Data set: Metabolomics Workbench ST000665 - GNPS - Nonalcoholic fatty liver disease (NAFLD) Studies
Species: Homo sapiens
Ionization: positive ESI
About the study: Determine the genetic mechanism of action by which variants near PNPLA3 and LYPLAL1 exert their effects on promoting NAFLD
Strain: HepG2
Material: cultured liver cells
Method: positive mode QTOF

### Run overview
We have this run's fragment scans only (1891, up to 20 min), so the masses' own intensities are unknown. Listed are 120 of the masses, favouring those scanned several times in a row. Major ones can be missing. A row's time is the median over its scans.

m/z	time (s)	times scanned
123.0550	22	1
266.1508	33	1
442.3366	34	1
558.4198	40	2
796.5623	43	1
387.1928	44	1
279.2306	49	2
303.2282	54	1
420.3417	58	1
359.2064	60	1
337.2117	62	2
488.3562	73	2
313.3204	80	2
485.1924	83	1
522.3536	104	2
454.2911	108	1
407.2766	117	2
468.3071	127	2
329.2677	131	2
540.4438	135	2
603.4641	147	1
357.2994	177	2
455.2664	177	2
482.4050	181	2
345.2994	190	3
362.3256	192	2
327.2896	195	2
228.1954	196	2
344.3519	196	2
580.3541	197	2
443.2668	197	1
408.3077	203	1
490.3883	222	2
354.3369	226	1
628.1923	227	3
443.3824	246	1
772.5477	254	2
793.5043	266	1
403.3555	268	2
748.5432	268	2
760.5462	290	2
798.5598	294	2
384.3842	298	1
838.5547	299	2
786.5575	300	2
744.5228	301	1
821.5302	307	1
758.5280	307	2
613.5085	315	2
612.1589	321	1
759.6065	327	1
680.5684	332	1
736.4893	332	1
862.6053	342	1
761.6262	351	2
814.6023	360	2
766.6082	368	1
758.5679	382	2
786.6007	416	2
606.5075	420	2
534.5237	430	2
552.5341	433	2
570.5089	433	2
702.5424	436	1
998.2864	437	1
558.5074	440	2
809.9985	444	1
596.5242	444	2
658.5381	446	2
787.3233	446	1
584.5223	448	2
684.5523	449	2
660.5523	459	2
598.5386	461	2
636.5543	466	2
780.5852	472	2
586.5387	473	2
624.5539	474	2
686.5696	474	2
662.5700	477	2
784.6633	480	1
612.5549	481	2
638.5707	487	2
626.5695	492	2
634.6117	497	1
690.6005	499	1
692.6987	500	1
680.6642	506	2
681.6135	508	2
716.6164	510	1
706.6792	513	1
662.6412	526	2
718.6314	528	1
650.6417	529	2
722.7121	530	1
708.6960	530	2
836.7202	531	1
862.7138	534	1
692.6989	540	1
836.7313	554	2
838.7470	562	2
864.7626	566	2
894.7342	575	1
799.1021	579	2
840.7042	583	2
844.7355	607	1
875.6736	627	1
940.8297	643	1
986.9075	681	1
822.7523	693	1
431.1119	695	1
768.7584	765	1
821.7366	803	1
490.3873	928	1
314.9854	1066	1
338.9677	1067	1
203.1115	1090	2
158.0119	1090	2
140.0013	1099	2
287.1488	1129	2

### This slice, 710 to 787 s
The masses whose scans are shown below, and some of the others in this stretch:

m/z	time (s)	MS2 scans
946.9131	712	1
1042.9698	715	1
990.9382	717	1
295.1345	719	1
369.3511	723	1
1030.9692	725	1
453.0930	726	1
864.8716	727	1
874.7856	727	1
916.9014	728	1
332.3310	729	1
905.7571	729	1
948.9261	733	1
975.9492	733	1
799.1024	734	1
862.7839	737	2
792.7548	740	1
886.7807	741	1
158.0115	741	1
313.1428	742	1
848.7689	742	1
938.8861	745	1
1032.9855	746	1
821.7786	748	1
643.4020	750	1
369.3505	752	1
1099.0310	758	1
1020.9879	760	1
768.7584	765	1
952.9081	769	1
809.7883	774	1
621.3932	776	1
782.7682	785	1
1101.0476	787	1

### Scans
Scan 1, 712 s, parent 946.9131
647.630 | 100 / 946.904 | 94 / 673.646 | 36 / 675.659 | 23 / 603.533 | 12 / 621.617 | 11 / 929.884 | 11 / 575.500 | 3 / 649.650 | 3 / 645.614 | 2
No confident formula. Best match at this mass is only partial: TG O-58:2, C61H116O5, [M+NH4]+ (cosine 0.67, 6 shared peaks).

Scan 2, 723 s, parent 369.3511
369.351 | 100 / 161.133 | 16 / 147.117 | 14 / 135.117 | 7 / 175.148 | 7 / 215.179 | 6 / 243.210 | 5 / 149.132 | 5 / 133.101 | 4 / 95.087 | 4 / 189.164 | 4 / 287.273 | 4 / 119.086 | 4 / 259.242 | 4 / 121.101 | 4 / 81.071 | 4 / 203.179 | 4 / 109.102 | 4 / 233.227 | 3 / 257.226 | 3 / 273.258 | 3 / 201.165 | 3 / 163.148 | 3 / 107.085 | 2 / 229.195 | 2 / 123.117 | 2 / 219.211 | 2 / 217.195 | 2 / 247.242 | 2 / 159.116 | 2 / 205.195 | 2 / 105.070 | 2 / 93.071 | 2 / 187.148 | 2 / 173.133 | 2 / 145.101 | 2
Ion formula C27H45+; adduct and structure open.
Peak assignments:
- 105.070: C8H9+
- 107.085: C8H11+
- 119.086: C9H11+
- 121.101: C9H13+
- 123.117: C9H15+
- 133.101: C10H13+
- 135.117: C10H15+
- 145.101: C11H13+
- 147.117: C11H15+
- 149.132: C11H17+
- 159.116: C12H15+
- 161.133: C12H17+
- 163.148: C12H19+
- 173.133: C13H17+
- 175.148: C13H19+
- 187.148: C14H19+
- 189.164: C14H21+
- 201.165: C15H21+
- 203.179: C15H23+
- 205.195: C15H25+
- 215.179: C16H23+
- 217.195: C16H25+
- 219.211: C16H27+
- 229.195: C17H25+
- 233.227: C17H29+
- 243.210: C18H27+
- 247.242: C18H31+
- 257.226: C19H29+
- 259.242: C19H31+
- 273.258: C20H33+ (C7H12 lost)
- 287.273: C21H35+ (C6H10 lost)
- 369.351: C27H45+ precursor

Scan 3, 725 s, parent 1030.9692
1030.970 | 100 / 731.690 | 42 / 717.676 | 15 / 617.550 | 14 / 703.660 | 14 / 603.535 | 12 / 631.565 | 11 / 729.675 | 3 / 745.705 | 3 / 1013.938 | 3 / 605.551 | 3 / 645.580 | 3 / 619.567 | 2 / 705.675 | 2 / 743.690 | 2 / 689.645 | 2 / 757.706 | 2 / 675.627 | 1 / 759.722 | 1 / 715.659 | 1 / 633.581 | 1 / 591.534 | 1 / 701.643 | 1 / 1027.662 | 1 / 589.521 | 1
C66H128NO6+; most likely C66H124O6 as [M+NH4]+. No structure assigned. Likely class: Glycerolipids.
Peak assignments:
- 603.535: C39H71O4+
- 605.551: C39H73O4+
- 617.550: C40H73O4+
- 619.567: C40H75O4+
- 631.565: C41H75O4+
- 645.580: C42H77O4+
- 703.660: C46H87O4+
- 705.675: C46H89O4+
- 717.676: C47H89O4+
- 729.675: C48H89O4+
- 731.690: C48H91O4+
- 743.690: C49H91O4+
- 745.705: C49H93O4+
- 1030.970: C66H128NO6+ precursor

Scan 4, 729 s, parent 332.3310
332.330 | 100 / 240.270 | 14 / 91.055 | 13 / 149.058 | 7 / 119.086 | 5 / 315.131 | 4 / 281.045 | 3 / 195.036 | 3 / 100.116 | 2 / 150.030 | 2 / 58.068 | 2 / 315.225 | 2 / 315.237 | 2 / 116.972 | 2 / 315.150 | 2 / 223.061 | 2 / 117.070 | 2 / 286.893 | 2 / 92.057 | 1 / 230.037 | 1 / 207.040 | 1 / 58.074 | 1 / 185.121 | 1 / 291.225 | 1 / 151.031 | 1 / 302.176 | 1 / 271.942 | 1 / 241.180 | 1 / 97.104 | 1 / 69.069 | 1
Likely Benzyl-dimethyl-tetradecylammonium, CCCCCCCCCCCCCC[N+](C)(C)Cc1ccccc1 or a close isomer (C23H42N, [M]+).

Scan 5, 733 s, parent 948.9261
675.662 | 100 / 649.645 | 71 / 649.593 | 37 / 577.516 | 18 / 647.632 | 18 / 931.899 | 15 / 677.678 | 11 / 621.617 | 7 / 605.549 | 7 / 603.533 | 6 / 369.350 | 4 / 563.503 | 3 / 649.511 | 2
Precursor loses NH3 to 931.899. No confident formula. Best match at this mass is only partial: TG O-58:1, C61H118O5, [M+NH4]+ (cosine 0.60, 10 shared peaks).

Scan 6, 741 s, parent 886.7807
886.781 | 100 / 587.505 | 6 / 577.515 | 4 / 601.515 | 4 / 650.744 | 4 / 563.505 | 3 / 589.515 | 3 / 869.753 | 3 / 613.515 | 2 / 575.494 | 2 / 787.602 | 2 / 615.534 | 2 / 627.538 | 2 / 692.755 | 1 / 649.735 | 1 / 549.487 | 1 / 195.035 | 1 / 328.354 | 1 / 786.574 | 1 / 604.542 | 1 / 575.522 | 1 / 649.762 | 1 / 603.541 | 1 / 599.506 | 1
Ion formula C56H104NO6+; adduct and structure open.

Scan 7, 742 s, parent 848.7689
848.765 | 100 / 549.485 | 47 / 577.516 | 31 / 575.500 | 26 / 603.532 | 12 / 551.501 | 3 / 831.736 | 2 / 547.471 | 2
Level 3: TG 50:2 | C53H98O6 | [M+NH4]+. Only the total of carbons and double bonds is known.
Peak assignments:
- 549.485: C35H65O4+
- 551.501: C35H67O4+
- 577.516: C37H69O4+
- 603.532: C39H71O4+
- 848.765: C53H102NO6+ precursor

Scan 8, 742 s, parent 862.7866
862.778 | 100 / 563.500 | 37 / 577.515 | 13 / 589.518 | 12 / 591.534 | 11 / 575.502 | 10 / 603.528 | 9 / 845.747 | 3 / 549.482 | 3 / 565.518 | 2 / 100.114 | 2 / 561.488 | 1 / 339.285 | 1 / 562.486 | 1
triacylglycerol; TG 51:2; C54H100O6; [M+NH4]+. Only the total of carbons and double bonds is known.
Peak assignments:
- 565.518: C36H69O4+
- 575.502: C37H67O4+
- 589.518: C38H69O4+
- 591.534: C38H71O4+
- 862.778: C54H104NO6+ precursor

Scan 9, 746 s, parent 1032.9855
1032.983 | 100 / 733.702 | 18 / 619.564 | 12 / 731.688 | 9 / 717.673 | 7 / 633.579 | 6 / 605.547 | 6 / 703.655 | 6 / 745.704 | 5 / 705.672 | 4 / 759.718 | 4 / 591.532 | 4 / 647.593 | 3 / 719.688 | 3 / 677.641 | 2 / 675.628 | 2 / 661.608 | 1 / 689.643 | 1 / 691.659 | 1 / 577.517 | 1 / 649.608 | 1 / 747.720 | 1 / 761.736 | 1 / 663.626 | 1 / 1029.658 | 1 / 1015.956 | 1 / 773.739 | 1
Tentative composition C66H130NO6+.
Peak assignments:
- 577.517: C37H69O4+
- 591.532: C38H71O4+
- 619.564: C40H75O4+
- 633.579: C41H77O4+
- 663.626: C43H83O4+
- 675.628: C44H83O4+
- 677.641: C44H85O4+
- 689.643: C45H85O4+
- 691.659: C45H87O4+
- 717.673: C47H89O4+
- 719.688: C47H91O4+
- 731.688: C48H91O4+
- 745.704: C49H93O4+
- 747.720: C49H95O4+
- 761.736: C50H97O4+
- 1032.983: C66H130NO6+ precursor

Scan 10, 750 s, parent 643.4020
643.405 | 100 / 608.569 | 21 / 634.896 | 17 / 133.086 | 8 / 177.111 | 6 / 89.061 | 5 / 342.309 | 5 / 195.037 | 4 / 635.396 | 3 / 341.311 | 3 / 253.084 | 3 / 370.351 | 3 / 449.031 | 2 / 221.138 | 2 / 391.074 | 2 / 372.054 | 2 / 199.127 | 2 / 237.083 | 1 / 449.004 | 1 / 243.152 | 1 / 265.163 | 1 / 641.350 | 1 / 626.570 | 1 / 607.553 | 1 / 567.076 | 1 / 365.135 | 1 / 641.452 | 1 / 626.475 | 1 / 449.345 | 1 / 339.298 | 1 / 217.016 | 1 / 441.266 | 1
Low-mass fragments fit 133.086 C6H13O3+, 89.061 C4H9O2+. No confident formula. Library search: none.

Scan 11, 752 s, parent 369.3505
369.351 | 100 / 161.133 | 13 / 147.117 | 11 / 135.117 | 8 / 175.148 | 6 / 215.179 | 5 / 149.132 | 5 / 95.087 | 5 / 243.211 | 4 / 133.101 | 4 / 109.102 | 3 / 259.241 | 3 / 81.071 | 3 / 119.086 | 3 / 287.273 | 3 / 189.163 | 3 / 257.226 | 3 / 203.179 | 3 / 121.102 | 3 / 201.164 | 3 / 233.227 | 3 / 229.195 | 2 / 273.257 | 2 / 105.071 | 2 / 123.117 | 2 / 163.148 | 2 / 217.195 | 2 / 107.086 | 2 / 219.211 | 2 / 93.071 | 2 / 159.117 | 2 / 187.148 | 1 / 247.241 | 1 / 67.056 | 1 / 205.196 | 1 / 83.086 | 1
Ion formula C27H45+; adduct and structure open.
Peak assignments:
- 83.086: C6H11+
- 107.086: C8H11+
- 109.102: C8H13+
- 119.086: C9H11+
- 121.102: C9H13+
- 123.117: C9H15+
- 133.101: C10H13+
- 135.117: C10H15+
- 147.117: C11H15+
- 149.132: C11H17+
- 159.117: C12H15+
- 161.133: C12H17+
- 163.148: C12H19+
- 175.148: C13H19+
- 187.148: C14H19+
- 189.163: C14H21+
- 201.164: C15H21+
- 203.179: C15H23+
- 205.196: C15H25+
- 215.179: C16H23+
- 217.195: C16H25+
- 219.211: C16H27+
- 229.195: C17H25+
- 233.227: C17H29+
- 243.211: C18H27+
- 247.241: C18H31+
- 257.226: C19H29+
- 259.241: C19H31+
- 273.257: C20H33+ (C7H12 lost)
- 287.273: C21H35+ (C6H10 lost)
- 369.351: C27H45+ precursor

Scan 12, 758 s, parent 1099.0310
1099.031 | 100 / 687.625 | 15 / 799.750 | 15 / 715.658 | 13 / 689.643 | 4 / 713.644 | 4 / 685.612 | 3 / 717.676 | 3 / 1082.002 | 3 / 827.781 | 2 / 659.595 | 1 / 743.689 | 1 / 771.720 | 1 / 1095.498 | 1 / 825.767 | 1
Ion formula C71H136NO6+; adduct and structure open.
Peak assignments:
- 659.595: C43H79O4+
- 685.612: C45H81O4+
- 689.643: C45H85O4+
- 713.644: C47H85O4+
- 715.658: C47H87O4+
- 717.676: C47H89O4+
- 743.689: C49H91O4+
- 771.720: C51H95O4+
- 799.750: C53H99O4+
- 827.781: C55H103O4+
- 1099.031: C71H136NO6+ precursor

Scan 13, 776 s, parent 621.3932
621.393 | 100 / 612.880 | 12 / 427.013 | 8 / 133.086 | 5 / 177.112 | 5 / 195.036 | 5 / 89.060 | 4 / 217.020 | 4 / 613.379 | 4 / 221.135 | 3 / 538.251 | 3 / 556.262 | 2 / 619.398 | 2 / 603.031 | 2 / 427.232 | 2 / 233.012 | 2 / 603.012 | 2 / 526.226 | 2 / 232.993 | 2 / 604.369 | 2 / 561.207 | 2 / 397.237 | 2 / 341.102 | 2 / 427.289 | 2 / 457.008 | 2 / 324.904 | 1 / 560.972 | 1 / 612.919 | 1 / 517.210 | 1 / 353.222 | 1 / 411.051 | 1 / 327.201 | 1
Precursor loses NH3 to 604.369. Low-mass fragments fit 133.086 C6H13O3+, 89.060 C4H9O2+. No confident formula. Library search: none.

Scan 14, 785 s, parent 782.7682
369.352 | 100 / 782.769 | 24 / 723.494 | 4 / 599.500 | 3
No confident formula. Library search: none.

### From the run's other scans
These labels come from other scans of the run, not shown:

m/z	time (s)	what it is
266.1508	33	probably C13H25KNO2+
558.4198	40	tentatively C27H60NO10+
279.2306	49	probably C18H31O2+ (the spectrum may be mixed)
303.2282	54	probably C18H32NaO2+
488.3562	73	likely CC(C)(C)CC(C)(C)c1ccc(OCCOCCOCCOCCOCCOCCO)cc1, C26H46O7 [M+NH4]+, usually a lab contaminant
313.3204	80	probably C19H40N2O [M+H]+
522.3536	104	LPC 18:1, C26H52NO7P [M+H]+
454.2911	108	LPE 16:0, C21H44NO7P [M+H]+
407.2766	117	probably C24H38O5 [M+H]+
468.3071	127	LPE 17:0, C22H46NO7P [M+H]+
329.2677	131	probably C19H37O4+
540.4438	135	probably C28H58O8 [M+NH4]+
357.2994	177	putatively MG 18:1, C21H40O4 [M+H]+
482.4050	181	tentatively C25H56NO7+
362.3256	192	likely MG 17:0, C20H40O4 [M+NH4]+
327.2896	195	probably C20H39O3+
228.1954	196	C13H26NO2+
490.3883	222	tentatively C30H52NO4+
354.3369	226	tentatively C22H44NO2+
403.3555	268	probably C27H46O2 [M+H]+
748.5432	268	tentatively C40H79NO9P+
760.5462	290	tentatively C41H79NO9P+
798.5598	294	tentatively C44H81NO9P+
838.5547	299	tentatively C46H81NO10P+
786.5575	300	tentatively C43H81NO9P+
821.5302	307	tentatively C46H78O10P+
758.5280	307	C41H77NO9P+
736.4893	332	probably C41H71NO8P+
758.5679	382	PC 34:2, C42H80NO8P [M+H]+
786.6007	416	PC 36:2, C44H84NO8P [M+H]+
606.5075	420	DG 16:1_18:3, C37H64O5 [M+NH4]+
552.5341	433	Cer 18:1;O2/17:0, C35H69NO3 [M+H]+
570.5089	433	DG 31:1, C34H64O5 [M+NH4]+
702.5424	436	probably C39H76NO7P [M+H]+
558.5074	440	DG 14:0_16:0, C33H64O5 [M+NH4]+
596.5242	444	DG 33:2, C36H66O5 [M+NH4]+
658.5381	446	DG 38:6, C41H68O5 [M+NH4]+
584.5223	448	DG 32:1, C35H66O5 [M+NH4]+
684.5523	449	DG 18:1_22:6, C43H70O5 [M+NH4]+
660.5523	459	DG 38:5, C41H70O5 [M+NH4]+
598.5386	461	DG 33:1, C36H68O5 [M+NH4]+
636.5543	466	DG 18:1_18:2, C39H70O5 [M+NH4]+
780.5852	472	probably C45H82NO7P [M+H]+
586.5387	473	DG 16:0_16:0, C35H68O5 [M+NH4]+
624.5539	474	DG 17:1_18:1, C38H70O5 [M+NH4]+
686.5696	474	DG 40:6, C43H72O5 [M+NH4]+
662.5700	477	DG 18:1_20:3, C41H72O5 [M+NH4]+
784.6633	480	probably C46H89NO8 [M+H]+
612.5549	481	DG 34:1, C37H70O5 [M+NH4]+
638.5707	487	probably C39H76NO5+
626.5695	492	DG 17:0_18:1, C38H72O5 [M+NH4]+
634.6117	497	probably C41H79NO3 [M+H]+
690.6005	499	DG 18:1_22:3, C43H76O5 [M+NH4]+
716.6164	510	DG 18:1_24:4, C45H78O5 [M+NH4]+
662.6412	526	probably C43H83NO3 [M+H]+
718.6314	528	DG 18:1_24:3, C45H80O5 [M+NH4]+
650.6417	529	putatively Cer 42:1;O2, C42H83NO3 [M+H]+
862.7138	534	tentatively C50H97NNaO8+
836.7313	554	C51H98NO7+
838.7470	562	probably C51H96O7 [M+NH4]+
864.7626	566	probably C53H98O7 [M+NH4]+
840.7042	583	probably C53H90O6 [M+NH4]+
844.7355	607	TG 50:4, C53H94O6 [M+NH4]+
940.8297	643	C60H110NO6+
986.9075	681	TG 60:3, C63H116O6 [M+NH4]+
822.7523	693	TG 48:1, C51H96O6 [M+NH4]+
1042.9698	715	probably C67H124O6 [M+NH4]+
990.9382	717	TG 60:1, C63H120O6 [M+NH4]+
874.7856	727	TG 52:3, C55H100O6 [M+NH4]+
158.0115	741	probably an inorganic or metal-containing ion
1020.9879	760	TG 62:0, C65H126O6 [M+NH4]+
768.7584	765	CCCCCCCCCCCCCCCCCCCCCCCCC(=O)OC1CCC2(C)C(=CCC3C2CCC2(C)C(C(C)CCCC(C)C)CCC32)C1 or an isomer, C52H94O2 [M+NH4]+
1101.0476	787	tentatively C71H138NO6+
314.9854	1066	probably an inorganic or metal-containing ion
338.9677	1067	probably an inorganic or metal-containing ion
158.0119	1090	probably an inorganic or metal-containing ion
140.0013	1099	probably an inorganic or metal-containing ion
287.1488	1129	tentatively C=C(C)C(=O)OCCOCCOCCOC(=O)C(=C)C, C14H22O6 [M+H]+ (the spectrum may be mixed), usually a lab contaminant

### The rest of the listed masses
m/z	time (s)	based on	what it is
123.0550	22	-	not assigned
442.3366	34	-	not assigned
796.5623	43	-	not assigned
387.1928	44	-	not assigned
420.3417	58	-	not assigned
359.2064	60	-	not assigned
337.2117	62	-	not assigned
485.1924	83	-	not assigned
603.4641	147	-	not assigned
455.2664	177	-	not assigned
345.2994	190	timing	probably [M+H]+ of the molecule that gives 362.3256 (likely MG 17:0)
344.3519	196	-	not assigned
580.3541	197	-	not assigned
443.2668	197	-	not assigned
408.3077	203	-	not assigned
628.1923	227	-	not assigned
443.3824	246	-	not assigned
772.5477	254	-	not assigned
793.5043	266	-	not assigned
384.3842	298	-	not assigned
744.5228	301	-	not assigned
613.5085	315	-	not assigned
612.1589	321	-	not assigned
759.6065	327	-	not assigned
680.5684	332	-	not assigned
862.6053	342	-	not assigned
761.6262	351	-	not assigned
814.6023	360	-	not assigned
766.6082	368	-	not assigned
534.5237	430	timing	probably [M+H-H2O]+ of the molecule that gives 552.5341 (Cer 18:1;O2/17:0)
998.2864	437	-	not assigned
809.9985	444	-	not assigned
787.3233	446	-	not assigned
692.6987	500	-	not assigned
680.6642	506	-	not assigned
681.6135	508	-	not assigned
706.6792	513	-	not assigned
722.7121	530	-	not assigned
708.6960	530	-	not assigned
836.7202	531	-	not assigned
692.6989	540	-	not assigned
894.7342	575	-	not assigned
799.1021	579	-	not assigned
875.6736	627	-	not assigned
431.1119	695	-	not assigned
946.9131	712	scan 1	not assigned
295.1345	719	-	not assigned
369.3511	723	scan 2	C27H45+
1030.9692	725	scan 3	probably C66H124O6 [M+NH4]+
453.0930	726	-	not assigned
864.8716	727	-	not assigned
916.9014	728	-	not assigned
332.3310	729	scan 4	likely Benzyl-dimethyl-tetradecylammonium or an isomer, C23H42N [M]+, usually a lab contaminant
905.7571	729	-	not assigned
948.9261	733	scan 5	not assigned
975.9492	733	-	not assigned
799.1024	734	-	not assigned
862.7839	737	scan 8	TG 51:2, C54H100O6 [M+NH4]+
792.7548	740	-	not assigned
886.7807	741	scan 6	probably C56H104NO6+
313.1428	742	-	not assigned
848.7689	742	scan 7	TG 50:2, C53H98O6 [M+NH4]+
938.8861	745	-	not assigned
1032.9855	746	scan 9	tentatively C66H130NO6+
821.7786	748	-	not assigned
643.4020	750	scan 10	not assigned
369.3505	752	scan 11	C27H45+
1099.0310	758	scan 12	C71H136NO6+
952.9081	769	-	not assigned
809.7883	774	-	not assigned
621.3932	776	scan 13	not assigned
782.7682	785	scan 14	not assigned
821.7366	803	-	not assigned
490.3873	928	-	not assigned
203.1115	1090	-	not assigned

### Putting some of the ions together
- At 192 s, 2 masses probably come from one molecule, likely MG 17:0 (C20H40O4): 362.3256 [M+NH4]+ and 345.2994 [M+H]+.
- At 433 s, 2 masses probably come from one molecule, Cer 18:1;O2/17:0 (C35H69NO3): 552.5341 [M+H]+ and 534.5237 [M+H-H2O]+.